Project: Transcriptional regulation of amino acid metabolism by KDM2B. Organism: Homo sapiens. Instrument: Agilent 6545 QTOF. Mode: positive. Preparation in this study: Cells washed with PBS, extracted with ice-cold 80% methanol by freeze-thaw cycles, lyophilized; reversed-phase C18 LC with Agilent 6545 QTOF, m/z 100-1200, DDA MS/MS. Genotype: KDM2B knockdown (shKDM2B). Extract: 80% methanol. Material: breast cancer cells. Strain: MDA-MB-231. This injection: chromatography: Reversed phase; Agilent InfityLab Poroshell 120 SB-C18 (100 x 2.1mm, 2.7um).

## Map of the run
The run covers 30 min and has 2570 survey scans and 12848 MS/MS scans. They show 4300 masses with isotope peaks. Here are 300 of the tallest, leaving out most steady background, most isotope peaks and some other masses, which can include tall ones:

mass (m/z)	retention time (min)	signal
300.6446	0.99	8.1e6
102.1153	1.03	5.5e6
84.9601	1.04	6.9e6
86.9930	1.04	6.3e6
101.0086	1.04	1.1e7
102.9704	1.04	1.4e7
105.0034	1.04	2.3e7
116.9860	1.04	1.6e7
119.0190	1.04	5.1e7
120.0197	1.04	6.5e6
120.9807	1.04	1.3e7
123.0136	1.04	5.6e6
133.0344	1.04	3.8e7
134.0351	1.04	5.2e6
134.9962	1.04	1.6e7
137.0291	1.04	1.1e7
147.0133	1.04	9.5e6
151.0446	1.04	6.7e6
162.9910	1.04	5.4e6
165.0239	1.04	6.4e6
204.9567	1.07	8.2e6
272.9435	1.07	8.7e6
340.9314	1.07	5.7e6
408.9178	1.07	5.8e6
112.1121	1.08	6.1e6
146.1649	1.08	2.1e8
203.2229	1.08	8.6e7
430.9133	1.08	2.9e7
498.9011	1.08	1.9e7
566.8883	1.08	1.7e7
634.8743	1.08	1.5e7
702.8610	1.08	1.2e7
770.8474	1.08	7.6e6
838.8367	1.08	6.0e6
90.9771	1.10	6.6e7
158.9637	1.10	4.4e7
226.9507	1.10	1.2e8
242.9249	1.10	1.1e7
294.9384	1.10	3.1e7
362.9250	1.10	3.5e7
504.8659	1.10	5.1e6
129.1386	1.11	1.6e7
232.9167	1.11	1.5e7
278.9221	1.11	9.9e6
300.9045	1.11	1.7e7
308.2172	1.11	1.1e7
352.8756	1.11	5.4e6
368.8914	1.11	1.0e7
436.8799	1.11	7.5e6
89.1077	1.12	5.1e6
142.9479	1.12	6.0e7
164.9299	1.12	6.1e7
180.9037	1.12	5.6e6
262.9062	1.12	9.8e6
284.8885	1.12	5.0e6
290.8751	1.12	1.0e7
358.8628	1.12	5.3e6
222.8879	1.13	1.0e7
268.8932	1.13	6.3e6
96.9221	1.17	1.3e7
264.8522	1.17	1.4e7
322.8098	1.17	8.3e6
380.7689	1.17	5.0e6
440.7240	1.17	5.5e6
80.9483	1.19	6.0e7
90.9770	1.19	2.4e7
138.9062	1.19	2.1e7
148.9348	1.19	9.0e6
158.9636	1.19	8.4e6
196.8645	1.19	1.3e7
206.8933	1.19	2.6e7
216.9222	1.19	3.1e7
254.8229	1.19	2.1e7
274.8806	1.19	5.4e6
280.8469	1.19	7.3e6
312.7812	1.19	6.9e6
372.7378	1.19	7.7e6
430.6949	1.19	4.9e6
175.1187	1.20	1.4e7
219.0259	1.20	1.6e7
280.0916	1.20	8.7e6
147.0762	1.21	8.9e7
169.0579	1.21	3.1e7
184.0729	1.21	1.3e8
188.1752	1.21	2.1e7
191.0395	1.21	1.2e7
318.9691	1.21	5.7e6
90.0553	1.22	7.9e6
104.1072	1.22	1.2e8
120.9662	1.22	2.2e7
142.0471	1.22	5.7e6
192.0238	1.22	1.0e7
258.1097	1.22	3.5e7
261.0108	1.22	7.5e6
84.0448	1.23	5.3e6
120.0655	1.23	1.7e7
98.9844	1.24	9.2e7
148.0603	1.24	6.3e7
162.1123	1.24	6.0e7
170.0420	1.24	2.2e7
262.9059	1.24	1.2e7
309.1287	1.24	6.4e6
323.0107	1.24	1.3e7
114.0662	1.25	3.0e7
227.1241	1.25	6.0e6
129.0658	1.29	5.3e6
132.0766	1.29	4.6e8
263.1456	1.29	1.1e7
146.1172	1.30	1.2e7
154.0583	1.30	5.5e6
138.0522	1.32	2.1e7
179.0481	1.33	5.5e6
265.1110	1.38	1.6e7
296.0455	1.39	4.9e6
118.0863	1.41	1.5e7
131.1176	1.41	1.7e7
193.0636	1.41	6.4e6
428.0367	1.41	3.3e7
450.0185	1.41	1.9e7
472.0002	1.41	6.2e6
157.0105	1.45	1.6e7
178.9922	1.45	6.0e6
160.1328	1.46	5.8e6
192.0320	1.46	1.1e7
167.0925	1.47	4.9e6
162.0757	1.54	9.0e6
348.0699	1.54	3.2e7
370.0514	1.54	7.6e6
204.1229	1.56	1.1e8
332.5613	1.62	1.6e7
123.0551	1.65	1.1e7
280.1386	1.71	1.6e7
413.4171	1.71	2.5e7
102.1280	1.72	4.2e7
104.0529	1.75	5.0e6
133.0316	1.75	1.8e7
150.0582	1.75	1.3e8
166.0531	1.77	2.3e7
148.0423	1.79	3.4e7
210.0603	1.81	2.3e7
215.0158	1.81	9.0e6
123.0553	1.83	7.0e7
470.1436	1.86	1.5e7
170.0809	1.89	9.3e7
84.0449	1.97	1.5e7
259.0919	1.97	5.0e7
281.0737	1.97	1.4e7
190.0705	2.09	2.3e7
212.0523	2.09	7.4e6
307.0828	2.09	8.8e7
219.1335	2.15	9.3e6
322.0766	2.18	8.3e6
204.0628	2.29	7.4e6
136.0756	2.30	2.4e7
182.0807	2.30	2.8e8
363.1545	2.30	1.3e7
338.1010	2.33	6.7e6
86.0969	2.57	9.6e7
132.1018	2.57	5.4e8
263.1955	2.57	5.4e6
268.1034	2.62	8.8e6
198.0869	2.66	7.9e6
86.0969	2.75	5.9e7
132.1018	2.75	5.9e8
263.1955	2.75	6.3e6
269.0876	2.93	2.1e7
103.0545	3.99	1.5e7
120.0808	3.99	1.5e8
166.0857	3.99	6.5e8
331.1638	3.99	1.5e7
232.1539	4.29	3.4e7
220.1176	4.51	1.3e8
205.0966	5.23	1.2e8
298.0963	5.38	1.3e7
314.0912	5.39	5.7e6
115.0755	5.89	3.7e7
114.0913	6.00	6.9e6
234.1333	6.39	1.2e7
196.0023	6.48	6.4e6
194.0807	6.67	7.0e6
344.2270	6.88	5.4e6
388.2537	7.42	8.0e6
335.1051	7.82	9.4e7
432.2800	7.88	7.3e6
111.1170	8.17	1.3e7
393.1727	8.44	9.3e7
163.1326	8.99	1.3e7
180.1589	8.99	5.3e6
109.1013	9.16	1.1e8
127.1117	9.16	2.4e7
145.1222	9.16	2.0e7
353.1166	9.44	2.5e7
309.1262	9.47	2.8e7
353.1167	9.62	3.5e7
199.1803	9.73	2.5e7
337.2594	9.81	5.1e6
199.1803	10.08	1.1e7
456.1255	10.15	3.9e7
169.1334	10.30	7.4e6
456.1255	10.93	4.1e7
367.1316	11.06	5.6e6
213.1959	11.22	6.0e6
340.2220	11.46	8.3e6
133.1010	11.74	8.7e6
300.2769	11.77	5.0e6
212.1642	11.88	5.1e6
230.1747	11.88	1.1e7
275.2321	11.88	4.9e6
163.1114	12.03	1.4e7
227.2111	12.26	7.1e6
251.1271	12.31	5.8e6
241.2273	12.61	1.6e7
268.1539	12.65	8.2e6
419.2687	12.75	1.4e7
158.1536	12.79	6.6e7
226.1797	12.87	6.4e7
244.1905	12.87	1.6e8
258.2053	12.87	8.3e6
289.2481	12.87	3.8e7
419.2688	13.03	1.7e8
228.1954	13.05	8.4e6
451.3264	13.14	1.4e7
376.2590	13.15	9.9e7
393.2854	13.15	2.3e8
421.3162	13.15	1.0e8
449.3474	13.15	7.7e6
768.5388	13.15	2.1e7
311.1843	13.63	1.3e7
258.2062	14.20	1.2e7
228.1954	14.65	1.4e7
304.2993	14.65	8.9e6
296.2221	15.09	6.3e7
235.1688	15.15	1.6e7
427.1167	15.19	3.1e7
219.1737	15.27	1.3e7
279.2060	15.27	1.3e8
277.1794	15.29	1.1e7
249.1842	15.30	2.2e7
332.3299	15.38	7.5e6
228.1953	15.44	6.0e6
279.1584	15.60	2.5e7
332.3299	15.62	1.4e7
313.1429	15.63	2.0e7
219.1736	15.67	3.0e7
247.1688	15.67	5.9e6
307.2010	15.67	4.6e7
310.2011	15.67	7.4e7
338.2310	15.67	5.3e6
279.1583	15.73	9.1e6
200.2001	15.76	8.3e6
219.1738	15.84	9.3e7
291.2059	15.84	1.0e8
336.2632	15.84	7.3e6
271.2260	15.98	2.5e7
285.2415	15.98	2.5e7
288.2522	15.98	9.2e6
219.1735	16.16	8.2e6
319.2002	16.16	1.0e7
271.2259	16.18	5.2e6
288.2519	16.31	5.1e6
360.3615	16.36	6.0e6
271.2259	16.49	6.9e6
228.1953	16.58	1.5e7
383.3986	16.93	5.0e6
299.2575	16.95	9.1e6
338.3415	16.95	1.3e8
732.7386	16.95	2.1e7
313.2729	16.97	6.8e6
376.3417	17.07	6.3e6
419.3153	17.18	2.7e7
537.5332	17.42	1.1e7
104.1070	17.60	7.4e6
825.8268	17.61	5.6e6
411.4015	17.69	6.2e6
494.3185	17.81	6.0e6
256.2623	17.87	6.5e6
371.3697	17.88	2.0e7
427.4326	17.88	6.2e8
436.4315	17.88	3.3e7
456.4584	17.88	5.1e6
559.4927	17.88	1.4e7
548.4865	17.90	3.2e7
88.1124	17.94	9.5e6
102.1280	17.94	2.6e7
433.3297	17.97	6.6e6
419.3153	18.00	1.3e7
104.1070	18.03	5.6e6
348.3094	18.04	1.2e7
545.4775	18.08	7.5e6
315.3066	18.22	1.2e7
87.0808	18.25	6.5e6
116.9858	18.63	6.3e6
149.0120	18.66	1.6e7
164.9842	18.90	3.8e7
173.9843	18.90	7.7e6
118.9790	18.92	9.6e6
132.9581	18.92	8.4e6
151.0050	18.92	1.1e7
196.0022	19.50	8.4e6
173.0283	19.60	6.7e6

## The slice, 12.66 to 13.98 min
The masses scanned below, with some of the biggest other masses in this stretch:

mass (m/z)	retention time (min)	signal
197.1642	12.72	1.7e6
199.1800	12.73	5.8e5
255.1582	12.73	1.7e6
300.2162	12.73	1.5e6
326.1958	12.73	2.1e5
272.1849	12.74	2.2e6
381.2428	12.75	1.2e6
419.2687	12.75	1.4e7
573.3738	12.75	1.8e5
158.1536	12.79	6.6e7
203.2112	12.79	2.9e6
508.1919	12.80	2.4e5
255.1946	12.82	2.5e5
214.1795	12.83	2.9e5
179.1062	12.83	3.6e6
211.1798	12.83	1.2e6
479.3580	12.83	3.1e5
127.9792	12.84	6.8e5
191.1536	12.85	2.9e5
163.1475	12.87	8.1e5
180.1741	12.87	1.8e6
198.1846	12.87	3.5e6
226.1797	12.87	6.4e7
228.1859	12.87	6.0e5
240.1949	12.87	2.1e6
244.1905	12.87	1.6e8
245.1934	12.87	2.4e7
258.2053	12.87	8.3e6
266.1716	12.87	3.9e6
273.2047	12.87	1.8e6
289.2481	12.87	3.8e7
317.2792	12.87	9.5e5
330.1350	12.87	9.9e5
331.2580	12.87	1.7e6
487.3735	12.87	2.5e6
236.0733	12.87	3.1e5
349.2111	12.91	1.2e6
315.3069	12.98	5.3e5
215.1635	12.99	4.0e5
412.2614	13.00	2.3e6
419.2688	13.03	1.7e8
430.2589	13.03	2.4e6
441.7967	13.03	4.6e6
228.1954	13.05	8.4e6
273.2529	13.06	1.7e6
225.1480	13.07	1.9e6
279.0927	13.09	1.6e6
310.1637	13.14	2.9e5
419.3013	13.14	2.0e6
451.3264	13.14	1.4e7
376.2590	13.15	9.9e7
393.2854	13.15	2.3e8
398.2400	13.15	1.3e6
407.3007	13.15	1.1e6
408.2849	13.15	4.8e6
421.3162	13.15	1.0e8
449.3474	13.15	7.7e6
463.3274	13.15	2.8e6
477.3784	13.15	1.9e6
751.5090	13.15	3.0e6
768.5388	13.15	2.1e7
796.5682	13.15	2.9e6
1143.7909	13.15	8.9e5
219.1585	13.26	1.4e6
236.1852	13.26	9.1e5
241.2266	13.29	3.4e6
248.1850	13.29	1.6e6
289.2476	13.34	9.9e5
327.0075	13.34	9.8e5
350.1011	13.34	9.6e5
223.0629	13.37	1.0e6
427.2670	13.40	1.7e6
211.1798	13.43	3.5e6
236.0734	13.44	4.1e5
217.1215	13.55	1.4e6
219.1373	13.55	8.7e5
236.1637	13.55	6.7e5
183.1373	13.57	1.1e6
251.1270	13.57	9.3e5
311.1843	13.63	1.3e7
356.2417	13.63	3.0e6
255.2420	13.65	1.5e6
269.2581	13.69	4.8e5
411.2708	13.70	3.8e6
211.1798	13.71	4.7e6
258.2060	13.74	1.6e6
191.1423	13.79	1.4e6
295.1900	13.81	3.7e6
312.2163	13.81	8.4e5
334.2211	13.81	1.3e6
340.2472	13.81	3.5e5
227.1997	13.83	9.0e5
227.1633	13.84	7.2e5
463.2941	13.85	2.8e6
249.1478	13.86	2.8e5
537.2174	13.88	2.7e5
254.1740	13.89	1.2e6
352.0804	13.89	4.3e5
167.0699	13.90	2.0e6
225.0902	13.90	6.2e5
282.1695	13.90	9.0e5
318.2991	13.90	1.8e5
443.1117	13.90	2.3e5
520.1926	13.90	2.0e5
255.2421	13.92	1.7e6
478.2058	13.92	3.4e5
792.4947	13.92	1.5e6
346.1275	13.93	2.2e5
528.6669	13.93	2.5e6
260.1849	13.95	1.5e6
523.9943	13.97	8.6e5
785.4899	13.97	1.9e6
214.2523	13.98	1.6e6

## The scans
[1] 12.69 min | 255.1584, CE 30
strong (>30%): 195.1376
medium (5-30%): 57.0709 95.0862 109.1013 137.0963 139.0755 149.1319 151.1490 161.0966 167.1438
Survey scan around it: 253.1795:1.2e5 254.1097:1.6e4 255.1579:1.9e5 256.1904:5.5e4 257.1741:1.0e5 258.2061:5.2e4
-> Likely formula C14H22O4 ([M+H]+, ion C14H23O4+).

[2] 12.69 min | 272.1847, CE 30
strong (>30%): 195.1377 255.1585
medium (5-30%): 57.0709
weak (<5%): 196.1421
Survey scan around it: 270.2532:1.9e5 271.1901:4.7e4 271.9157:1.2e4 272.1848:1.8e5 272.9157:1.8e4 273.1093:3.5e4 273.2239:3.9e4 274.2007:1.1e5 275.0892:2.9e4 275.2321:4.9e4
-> Elutes with scan 1, and the two masses fit one molecule, C14H22O4, as [M+H]+ there and [M+NH4]+ here. The ion is then C14H26NO4+.
Ranked candidates for C14H22O4 [M+NH4]+:
CCC1(C(C)C)OC(=O)C(=C(C)OC(C)=O)C1C 0.16
CC(C)(C)CC(C)(C)C1=CC(=O)OC1CC(=O)O 0.06
CCC1(CC)OC(=O)C(=C(C)OC(C)=O)C1(C)C 0.05
not listed 0.73
Assigned peaks:
195.1377 C12H19O2+
57.0709 C4H9+

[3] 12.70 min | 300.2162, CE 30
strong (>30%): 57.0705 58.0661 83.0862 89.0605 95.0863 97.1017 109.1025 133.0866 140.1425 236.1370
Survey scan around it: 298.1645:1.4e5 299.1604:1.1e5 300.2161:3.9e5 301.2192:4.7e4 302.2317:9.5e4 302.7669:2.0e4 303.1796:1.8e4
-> The ion is C16H30NO4+.
Assigned peaks:
109.1025 C8H13+
97.1017 C7H13+
95.0863 C7H11+
83.0862 C6H11+
57.0705 C4H9+

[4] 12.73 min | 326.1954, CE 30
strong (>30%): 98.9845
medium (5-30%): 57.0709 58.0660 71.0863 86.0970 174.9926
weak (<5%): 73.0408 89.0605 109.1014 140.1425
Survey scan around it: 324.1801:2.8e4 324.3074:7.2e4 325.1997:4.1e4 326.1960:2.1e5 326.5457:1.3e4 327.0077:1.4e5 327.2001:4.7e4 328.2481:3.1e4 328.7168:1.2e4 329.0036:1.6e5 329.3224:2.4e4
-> Small ions: 86.0970 C5H12N+, 71.0863 C5H11+.

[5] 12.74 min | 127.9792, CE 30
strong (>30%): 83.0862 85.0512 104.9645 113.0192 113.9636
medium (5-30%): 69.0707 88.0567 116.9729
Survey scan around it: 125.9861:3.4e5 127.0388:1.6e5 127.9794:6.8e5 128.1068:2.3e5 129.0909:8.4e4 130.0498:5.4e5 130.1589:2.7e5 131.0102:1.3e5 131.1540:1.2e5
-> Likely iron adduct ion: FeC3H6NO+. A better scan would help confirm this.

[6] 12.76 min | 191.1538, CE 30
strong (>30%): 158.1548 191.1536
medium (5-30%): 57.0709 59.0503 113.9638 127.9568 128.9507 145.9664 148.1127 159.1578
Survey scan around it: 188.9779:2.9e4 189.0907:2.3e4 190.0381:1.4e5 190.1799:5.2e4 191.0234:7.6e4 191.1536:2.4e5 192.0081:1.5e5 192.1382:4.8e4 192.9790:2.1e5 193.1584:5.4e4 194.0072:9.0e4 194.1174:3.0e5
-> Small ions: 158.1548 C9H20NO+, 148.1127 C10H14N+.

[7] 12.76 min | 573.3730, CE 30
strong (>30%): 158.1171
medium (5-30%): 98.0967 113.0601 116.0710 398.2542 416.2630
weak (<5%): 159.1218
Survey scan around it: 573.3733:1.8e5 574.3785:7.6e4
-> Tentatively CCC1OC(=O)C(C)C(O)C(C)C(OC2OC(C)CC(N(C)C)C2O)C(C)(O)CC(C)C(=N)C(CO)=CC1(C)O or a related isomer (C29H52N2O9, [M+H]+).
Assigned peaks:
398.2542 C21H36NO6+
158.1171 C8H16NO2+
116.0710 C5H10NO2+
113.0601 C6H9O2+
98.0967 C6H12N+

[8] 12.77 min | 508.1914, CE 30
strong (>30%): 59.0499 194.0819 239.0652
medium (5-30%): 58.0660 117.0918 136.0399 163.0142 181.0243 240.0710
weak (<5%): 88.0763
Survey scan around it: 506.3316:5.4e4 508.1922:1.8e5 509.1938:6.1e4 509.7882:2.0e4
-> Small ions: 117.0918 C6H13O2+, 59.0499 C3H7O+.

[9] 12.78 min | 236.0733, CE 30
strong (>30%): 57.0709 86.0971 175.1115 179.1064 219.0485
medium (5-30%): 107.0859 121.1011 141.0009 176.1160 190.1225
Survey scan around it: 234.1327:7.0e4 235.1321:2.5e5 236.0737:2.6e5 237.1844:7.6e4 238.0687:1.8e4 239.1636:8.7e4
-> Ion formula probably C12H14NO2S+. A better scan would help confirm this.

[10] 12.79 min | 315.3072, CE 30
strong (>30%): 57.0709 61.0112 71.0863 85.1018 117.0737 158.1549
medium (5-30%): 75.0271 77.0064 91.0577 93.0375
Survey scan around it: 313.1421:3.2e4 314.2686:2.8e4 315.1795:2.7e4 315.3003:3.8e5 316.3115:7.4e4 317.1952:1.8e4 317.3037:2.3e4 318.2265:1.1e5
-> The ion at 158.1549 would be the monomer if this is a proton-bound dimer. Small ions: 85.1018 C6H13+, 71.0863 C5H11+.

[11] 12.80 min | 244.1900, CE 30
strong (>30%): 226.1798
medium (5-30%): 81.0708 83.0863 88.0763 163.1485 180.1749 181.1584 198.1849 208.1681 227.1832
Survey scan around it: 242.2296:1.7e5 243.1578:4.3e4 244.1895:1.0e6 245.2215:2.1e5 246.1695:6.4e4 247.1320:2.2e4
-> Likely formula C13H25NO3 ([M+H]+, ion C13H26NO3+).

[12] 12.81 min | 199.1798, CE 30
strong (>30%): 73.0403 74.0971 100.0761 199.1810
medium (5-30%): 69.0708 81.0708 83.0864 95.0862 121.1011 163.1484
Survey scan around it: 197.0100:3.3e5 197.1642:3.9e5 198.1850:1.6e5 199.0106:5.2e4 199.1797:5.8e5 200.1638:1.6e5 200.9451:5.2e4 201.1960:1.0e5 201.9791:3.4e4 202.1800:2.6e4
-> Likely formula C11H22N2O ([M+H]+, ion C11H23N2O+).
Ranked candidates for C11H22N2O [M+H]+:
3-cyclohexyl-1,1-diethylurea, CCN(CC)C(=O)NC1CCCCC1 0.10
not listed 0.90
Assigned peaks:
199.1810 C11H23N2O+ precursor
121.1011 C9H13+
100.0761 C5H10NO+
95.0862 C7H11+
83.0864 C6H11+
81.0708 C6H9+
74.0971 C4H12N+
73.0403 C2H5N2O+
69.0708 C5H9+

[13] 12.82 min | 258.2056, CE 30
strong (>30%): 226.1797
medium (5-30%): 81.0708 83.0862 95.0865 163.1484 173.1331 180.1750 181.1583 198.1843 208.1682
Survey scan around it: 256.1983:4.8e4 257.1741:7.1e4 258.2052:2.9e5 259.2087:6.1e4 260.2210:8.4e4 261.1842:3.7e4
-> Likely formula C14H27NO3 ([M+H]+, ion C14H28NO3+).

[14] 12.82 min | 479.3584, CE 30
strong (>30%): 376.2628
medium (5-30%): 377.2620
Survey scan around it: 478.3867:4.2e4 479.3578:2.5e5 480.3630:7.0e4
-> Candidate ion formulas, none certain: C26H47N4O4+ 0.34.

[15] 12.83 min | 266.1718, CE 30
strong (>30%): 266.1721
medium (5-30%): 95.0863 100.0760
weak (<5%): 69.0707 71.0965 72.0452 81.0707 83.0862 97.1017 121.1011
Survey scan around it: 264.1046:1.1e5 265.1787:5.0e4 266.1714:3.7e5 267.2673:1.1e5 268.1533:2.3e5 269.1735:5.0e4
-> Appears at about the same time as scan 11, and together they fit one molecule, C13H25NO3, as [M+H]+ there and [M+Na]+ here. So this ion is probably C13H25NNaO3+.
Assigned peaks:
266.1721 C13H25NNaO3+ precursor
121.1011 C9H13+
100.0760 C5H10NO+
97.1017 C7H13+
95.0863 C7H11+
83.0862 C6H11+
81.0707 C6H9+
72.0452 C3H6NO+
69.0707 C5H9+

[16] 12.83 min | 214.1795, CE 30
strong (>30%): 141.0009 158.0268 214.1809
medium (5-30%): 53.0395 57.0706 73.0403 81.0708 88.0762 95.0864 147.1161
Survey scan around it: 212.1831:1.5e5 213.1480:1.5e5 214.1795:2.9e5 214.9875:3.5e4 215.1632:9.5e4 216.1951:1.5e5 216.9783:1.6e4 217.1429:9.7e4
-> The ion is C12H24NO2+.

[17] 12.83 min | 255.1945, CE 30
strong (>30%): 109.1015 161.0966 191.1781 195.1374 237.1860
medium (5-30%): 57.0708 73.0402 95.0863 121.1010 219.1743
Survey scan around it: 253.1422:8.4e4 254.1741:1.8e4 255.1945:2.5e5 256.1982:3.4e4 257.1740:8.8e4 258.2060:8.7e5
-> Likely formula C15H26O3 ([M+H]+, ion C15H27O3+).
Assigned peaks:
237.1860 C15H25O2+
219.1743 C15H23O+
121.1010 C9H13+
109.1015 C8H13+
95.0863 C7H11+
57.0708 C4H9+

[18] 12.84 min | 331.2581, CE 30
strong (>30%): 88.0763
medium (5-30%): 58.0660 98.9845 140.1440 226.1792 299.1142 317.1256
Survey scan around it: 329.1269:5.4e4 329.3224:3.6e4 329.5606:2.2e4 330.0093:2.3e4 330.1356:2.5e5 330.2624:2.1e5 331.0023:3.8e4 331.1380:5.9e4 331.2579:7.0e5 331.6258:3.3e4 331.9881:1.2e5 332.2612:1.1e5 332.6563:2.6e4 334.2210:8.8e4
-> Small ions: 140.1440 C9H18N+, 88.0763 C4H10NO+. Candidate ion formulas, none certain: C17H35N2O4+ 0.26.

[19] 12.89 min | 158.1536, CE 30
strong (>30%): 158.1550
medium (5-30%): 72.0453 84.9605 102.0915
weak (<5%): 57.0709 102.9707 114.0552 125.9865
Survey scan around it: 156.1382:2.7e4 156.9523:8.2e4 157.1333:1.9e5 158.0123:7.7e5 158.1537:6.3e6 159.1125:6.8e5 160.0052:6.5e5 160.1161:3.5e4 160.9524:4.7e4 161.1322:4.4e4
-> Likely formula C9H19NO ([M+H]+, ion C9H20NO+).
Ranked candidates for C9H19NO [M+H]+:
N,N-dimethylheptanamide, CCCCCCC(=O)N(C)C 0.06
N,N-dibutylformamide, CCCCN(C=O)CCCC 0.05
not listed 0.89
Assigned peaks:
158.1550 C9H20NO+ precursor
102.0915 C5H12NO+
72.0453 C3H6NO+
57.0709 C4H9+

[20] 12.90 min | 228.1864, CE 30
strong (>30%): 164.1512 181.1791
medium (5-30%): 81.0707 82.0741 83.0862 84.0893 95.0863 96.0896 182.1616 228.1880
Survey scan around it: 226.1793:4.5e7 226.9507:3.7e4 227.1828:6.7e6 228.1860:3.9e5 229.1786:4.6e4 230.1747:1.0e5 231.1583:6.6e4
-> Unassigned.

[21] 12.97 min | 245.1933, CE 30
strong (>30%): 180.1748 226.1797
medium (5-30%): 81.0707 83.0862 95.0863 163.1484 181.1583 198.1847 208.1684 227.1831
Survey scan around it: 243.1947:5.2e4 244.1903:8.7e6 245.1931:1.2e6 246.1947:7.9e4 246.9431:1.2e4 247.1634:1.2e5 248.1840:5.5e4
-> The ion is C13H26NO3+. What was isolated is the M+1 isotope of that ion.

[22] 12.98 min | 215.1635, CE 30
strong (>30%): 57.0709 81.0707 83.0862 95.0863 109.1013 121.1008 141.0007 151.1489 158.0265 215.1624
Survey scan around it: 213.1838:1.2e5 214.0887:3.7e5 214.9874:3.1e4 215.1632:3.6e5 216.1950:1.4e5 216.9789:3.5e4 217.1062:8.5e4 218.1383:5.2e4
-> Likely formula C12H22O3 ([M+H]+, ion C12H23O3+).
Assigned peaks:
215.1624 C12H23O3+ precursor
151.1489 C11H19+
121.1008 C9H13+
109.1013 C8H13+
95.0863 C7H11+
83.0862 C6H11+
81.0707 C6H9+
57.0709 C4H9+

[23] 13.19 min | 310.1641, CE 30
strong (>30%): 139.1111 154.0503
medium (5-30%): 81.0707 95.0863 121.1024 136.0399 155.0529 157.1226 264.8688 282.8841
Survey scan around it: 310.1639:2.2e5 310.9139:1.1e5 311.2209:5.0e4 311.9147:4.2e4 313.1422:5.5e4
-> The ion is C16H24NO5+.
Assigned peaks:
157.1226 C9H17O2+
154.0503 C7H8NO3+
136.0399 C7H6NO2+
121.1024 C9H13+
95.0863 C7H11+
81.0707 C6H9+

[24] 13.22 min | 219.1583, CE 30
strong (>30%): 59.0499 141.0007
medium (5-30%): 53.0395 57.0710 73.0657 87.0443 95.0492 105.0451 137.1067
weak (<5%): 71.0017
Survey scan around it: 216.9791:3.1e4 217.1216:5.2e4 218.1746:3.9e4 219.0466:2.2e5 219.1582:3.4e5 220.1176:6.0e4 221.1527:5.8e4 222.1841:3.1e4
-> Likely formula C11H22O4 ([M+H]+, ion C11H23O4+).
Assigned peaks:
95.0492 C6H7O+
87.0443 C4H7O2+
73.0657 C4H9O+
59.0499 C3H7O+
57.0710 C4H9+
53.0395 C4H5+

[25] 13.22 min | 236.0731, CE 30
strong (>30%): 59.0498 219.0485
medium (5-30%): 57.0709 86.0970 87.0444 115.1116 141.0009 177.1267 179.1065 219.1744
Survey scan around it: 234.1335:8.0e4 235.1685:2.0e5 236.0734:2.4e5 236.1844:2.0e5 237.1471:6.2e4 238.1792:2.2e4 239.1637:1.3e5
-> The ion is C12H14NO2S+. This ion alone may not settle the call.
Assigned peaks:
219.0485 C12H11O2S+
141.0009 C6H5O2S+
87.0444 C4H7O2+
59.0498 C3H7O+
57.0709 C4H9+

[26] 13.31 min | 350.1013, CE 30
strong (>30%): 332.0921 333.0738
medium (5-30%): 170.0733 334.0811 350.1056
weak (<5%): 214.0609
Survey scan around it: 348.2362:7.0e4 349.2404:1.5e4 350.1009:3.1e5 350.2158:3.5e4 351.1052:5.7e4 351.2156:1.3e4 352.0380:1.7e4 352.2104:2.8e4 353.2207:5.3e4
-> Likely formula C20H15NO5 ([M+H]+, ion C20H16NO5+).
Ranked candidates for C20H15NO5 [M+H]+:
NC(=O)c1ccc(Oc2ccc(Oc3ccc(C(=O)O)cc3)cc2)cc1 (in silico) 0.15
not listed 0.85
Assigned peaks:
350.1056 C20H16NO5+ precursor
332.0921 C20H14NO4+

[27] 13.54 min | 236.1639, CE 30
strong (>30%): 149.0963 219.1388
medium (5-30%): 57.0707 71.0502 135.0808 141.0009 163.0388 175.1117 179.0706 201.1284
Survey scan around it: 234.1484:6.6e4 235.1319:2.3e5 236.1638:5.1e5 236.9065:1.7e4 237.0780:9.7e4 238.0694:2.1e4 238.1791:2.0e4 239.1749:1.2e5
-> Likely formula C14H18O2 ([M+NH4]+, ion C14H22NO2+).
Assigned peaks:
219.1388 C14H19O2+
201.1284 C14H17O+
175.1117 C12H15O+
149.0963 C10H13O+
135.0808 C9H11O+
71.0502 C4H7O+
57.0707 C4H9+

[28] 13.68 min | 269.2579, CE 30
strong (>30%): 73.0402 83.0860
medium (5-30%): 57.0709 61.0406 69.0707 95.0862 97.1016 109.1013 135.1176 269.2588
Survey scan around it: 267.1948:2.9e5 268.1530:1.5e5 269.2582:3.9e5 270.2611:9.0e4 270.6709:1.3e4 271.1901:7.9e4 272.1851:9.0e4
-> Likely formula C16H32N2O ([M+H]+, ion C16H33N2O+).
Assigned peaks:
269.2588 C16H33N2O+ precursor
135.1176 C10H15+
109.1013 C8H13+
97.1016 C7H13+
95.0862 C7H11+
83.0860 C6H11+
73.0402 C2H5N2O+
69.0707 C5H9+
57.0709 C4H9+

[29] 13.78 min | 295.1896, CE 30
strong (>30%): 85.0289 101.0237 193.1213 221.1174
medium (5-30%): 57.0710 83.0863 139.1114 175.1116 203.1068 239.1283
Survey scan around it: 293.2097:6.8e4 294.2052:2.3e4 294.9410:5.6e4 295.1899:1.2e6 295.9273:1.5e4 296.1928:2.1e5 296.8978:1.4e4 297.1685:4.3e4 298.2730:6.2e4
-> The ion is C17H27O4+.
Assigned peaks:
239.1283 C13H19O4+
221.1174 C13H17O3+
175.1116 C12H15O+
139.1114 C9H15O+
101.0237 C4H5O3+
85.0289 C4H5O2+
83.0863 C6H11+
57.0710 C4H9+

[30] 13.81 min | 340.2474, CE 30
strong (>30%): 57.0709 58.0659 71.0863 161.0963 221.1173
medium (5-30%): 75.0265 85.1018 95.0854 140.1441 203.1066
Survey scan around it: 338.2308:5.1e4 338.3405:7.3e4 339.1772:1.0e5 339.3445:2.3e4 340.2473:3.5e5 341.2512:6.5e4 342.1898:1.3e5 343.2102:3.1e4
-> The ion is C19H34NO4+.
Assigned peaks:
161.0963 C11H13O+
95.0854 C7H11+
85.1018 C6H13+
71.0863 C5H11+
57.0709 C4H9+

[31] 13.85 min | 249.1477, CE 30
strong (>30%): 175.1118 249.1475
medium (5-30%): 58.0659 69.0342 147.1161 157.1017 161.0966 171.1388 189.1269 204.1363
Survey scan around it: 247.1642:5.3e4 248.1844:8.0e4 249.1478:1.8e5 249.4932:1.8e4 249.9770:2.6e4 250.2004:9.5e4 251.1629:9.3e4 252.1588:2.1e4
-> Mass differences fit C2H4O2 to 189.1269. Small ions: 171.1388 C10H19O2+, 157.1017 C12H13+, 69.0342 C4H5O+.

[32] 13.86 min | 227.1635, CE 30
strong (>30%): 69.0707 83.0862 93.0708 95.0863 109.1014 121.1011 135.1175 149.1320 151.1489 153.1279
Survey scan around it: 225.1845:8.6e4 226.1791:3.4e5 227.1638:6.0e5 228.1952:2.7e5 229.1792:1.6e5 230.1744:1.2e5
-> Likely formula C13H22O3 ([M+H]+, ion C13H23O3+).
Ranked candidates for C13H22O3 [M+H]+:
Methyl dihydrojasmonate, CCCCCC1C(=O)CCC1CC(=O)OC 0.43
not listed 0.57
Assigned peaks:
153.1279 C10H17O+
151.1489 C11H19+
135.1175 C10H15+
121.1011 C9H13+
109.1014 C8H13+
95.0863 C7H11+
93.0708 C7H9+
83.0862 C6H11+
69.0707 C5H9+

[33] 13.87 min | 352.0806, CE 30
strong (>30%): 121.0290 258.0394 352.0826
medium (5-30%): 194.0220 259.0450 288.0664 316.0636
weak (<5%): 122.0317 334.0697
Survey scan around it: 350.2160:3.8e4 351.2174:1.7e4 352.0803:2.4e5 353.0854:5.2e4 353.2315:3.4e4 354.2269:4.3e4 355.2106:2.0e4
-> Ion formula probably C19H14NO6+.
Assigned peaks:
352.0826 C19H14NO6+ precursor
288.0664 C18H10NO3+
194.0220 C9H6O5+•
121.0290 C7H5O2+

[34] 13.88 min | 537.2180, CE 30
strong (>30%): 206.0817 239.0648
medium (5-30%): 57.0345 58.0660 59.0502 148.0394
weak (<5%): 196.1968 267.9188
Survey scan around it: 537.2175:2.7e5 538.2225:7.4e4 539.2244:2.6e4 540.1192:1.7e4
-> Candidate ion formulas, none certain: C24H33N4O10+ 0.09.

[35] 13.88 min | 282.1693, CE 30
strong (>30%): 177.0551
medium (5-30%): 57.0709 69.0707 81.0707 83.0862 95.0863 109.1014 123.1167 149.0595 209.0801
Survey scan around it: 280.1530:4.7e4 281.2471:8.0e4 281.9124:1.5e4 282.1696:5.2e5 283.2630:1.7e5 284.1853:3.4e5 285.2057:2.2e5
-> Likely formula C15H20O4 ([M+NH4]+, ion C15H24NO4+).
Assigned peaks:
149.0595 C9H9O2+
123.1167 C9H15+
109.1014 C8H13+
95.0863 C7H11+
83.0862 C6H11+
81.0707 C6H9+
69.0707 C5H9+
57.0709 C4H9+

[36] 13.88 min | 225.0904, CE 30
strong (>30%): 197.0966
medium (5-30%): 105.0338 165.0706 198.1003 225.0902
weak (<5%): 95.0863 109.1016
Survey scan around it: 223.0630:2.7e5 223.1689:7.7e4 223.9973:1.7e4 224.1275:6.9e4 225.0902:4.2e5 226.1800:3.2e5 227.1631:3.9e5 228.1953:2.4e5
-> The ion is C15H13O2+.
Assigned peaks:
225.0902 C15H13O2+ precursor
197.0966 C14H13O+
165.0706 C13H9+
105.0338 C7H5O+

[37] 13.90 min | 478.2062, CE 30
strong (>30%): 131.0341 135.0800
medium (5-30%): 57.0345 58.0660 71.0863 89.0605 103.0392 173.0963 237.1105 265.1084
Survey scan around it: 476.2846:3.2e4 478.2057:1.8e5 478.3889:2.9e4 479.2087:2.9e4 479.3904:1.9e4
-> Likely formula C24H28O9 ([M+NH4]+, ion C24H32NO9+).
Ranked candidates for C24H28O9 [M+NH4]+:
CC(C)(c1ccc(OCC(O)COC=O)cc1)c1ccc(OCC(COC=O)OC=O)cc1 (in silico) 0.22
not listed 0.78
Assigned peaks:
265.1084 C14H17O5+
173.0963 C12H13O+
135.0800 C9H11O+
131.0341 C5H7O4+
103.0392 C4H7O3+
89.0605 C4H9O2+
71.0863 C5H11+
57.0345 C3H5O+

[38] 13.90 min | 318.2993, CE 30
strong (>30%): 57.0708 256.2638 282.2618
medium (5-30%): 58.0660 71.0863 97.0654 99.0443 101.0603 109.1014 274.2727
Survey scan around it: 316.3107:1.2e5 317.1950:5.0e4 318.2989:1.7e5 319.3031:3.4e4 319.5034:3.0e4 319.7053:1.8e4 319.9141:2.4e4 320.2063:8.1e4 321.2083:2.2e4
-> Small ions: 109.1014 C8H13+, 101.0603 C5H9O2+, 99.0443 C5H7O2+, 97.0654 C6H9O+, 71.0863 C5H11+.

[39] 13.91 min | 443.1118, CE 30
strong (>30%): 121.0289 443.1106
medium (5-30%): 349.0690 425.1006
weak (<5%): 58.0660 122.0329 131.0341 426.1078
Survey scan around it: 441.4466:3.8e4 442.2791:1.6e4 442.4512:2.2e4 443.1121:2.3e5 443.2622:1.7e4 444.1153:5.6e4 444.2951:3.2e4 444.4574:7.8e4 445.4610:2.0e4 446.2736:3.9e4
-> Unknown.

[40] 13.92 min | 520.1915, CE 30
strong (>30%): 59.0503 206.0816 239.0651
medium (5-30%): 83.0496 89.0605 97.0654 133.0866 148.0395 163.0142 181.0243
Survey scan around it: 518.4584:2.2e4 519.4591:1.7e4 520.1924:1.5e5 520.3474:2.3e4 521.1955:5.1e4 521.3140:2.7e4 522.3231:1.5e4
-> Small ions: 133.0866 C6H13O3+, 97.0654 C6H9O+, 89.0605 C4H9O2+, 83.0496 C5H7O+.

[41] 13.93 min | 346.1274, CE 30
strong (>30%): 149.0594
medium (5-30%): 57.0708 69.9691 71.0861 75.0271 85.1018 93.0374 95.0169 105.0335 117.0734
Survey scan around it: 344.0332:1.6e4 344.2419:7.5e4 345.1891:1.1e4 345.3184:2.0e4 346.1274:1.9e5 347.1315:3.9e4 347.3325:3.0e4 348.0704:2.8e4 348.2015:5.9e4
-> Likely formula C18H16O6 ([M+NH4]+, ion C18H20NO6+). A better scan would help confirm this.
Assigned peaks:
149.0594 C9H9O2+
105.0335 C7H5O+
85.1018 C6H13+
71.0861 C5H11+
57.0708 C4H9+

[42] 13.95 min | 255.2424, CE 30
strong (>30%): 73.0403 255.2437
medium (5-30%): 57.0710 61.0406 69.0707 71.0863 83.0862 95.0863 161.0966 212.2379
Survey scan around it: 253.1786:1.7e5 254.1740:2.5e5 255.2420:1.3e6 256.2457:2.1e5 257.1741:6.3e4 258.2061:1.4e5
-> Likely formula C15H30N2O ([M+H]+, ion C15H31N2O+). This spectrum alone may not be enough to confirm it.
Assigned peaks:
255.2437 C15H31N2O+ precursor
212.2379 C14H30N+
95.0863 C7H11+
83.0862 C6H11+
73.0403 C2H5N2O+
71.0863 C5H11+
69.0707 C5H9+
57.0710 C4H9+

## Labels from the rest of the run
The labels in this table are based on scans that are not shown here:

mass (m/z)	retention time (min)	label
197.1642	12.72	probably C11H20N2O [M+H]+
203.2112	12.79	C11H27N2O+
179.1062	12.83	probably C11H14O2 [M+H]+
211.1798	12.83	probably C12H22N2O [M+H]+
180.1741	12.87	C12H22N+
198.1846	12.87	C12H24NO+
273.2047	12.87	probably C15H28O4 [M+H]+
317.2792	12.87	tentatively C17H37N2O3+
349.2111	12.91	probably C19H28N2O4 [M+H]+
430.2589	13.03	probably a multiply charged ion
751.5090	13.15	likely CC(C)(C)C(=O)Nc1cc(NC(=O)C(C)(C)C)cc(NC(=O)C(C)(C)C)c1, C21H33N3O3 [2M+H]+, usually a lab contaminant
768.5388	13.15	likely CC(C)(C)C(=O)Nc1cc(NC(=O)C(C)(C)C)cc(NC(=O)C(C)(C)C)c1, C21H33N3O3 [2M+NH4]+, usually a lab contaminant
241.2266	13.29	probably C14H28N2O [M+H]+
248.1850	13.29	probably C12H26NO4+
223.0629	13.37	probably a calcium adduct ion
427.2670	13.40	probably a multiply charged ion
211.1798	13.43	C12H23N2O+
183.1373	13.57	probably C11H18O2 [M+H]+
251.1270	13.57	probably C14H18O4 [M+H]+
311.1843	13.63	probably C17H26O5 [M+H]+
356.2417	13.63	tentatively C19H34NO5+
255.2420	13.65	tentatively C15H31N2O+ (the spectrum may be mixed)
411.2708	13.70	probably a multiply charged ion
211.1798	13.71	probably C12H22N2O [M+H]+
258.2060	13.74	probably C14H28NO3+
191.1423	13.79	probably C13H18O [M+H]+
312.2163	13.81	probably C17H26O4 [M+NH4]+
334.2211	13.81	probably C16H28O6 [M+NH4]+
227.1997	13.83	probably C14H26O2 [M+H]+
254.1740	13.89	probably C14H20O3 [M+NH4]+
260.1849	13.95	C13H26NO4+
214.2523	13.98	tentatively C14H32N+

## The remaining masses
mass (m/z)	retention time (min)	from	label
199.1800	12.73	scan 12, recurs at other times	probably C11H22N2O [M+H]+ (perhaps background, or a peak's tail)
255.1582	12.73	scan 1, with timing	probably [M+H]+ of the molecule that gives 272.1849 (C14H22O4)
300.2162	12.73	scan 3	C16H30NO4+
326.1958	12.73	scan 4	unknown
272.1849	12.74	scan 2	probably C14H22O4 [M+NH4]+
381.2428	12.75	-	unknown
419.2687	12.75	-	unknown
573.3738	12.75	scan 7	tentatively CCC1OC(=O)C(C)C(O)C(C)C(OC2OC(C)CC(N(C)C)C2O)C(C)(O)CC(C)C(=N)C(CO)=CC1(C)O or an isomer, C29H52N2O9 [M+H]+
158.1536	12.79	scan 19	probably C9H19NO [M+H]+
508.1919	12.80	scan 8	unknown
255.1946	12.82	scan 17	probably C15H26O3 [M+H]+
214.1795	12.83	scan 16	probably C12H24NO2+
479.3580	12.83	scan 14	unknown
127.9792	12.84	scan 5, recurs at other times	probably an iron adduct ion (perhaps background, or a peak's tail)
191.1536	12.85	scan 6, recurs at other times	unknown (perhaps background, or a peak's tail)
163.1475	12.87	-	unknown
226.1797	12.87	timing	probably [M+H-H2O]+ of the molecule that gives 244.1905 (C13H25NO3)
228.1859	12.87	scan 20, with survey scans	probably an isotope peak of 226.1797
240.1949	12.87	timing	probably [M+H-H2O]+ of the molecule that gives 258.2053 (C14H27NO3)
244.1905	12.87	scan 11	probably C13H25NO3 [M+H]+
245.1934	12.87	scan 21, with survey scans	probably an isotope peak of 244.1905
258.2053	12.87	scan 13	probably C14H27NO3 [M+H]+
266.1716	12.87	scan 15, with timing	probably [M+Na]+ of the molecule that gives 244.1905 (C13H25NO3)
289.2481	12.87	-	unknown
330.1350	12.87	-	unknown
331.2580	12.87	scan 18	unknown
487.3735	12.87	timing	probably [2M+H]+ of the molecule that gives 244.1905 (C13H25NO3)
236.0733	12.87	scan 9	tentatively C12H14NO2S+
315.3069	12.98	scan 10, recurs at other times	unknown (perhaps background, or a peak's tail)
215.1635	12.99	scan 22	probably C12H22O3 [M+H]+
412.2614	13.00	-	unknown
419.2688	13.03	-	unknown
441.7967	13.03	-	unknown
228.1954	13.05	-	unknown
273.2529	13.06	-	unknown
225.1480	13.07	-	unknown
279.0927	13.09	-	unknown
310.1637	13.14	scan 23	C16H24NO5+
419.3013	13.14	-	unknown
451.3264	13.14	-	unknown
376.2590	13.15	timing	probably [M+H]+ of the molecule that gives 768.5388 (C21H33N3O3), usually a lab contaminant
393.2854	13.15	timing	probably [M+NH4]+ of the molecule that gives 768.5388 (C21H33N3O3), usually a lab contaminant
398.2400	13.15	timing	probably [M+Na]+ of the molecule that gives 751.5090 (C21H33N3O3), usually a lab contaminant
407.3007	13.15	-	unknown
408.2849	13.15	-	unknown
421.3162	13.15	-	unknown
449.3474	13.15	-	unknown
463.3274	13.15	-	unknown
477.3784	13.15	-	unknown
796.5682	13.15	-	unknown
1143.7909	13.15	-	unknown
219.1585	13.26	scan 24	probably C11H22O4 [M+H]+
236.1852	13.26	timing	probably [M+NH4]+ of the molecule that gives 219.1585 (C11H22O4)
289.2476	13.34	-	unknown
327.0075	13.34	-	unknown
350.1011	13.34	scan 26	probably C20H15NO5 [M+H]+
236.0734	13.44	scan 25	probably C12H14NO2S+
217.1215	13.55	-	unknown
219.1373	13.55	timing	probably [M+H]+ of the molecule that gives 236.1637 (C14H18O2)
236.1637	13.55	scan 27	probably C14H18O2 [M+NH4]+
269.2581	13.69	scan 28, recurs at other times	probably C16H32N2O [M+H]+ (perhaps background, or a peak's tail)
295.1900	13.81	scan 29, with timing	probably [M+H]+ of the molecule that gives 312.2163 (C17H26O4)
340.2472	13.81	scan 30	C19H34NO4+
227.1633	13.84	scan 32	probably C13H22O3 [M+H]+
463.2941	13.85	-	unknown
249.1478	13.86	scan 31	unknown
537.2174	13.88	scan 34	unknown
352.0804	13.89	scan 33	tentatively C19H14NO6+
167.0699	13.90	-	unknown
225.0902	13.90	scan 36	C15H13O2+
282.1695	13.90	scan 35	probably C15H20O4 [M+NH4]+
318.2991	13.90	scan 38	unknown
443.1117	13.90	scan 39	unknown
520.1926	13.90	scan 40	unknown
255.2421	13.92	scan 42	probably C15H30N2O [M+H]+
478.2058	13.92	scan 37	probably C24H28O9 [M+NH4]+
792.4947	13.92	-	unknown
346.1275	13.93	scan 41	probably C18H16O6 [M+NH4]+
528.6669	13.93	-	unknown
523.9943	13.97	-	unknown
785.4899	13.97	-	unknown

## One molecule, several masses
- At 12.74 min, 2 masses probably come from one molecule, C14H22O4: 272.1849 [M+NH4]+ and 255.1582 [M+H]+.
- At 12.87 min, 4 masses probably come from one molecule, C13H25NO3: 244.1905 [M+H]+, 266.1716 [M+Na]+, 226.1797 [M+H-H2O]+ and 487.3735 [2M+H]+.
- At 12.87 min, 2 masses probably come from one molecule, C14H27NO3: 258.2053 [M+H]+ and 240.1949 [M+H-H2O]+.
- At 13.15 min, 3 masses probably come from one molecule, likely CC(C)(C)C(=O)Nc1cc(NC(=O)C(C)(C)C)cc(NC(=O)C(C)(C)C)c1 (C21H33N3O3), usually a lab contaminant: 768.5388 [2M+NH4]+, 376.2590 [M+H]+ and 393.2854 [M+NH4]+.
- At 13.15 min, 2 masses probably come from one molecule, likely CC(C)(C)C(=O)Nc1cc(NC(=O)C(C)(C)C)cc(NC(=O)C(C)(C)C)c1 (C21H33N3O3), usually a lab contaminant: 751.5090 [2M+H]+ and 398.2400 [M+Na]+.
- At 13.26 min, 2 masses probably come from one molecule, C11H22O4: 219.1585 [M+H]+ and 236.1852 [M+NH4]+.
- At 13.55 min, 2 masses probably come from one molecule, C14H18O2: 236.1637 [M+NH4]+ and 219.1373 [M+H]+.
- At 13.81 min, 2 masses probably come from one molecule, C17H26O4: 312.2163 [M+NH4]+ and 295.1900 [M+H]+.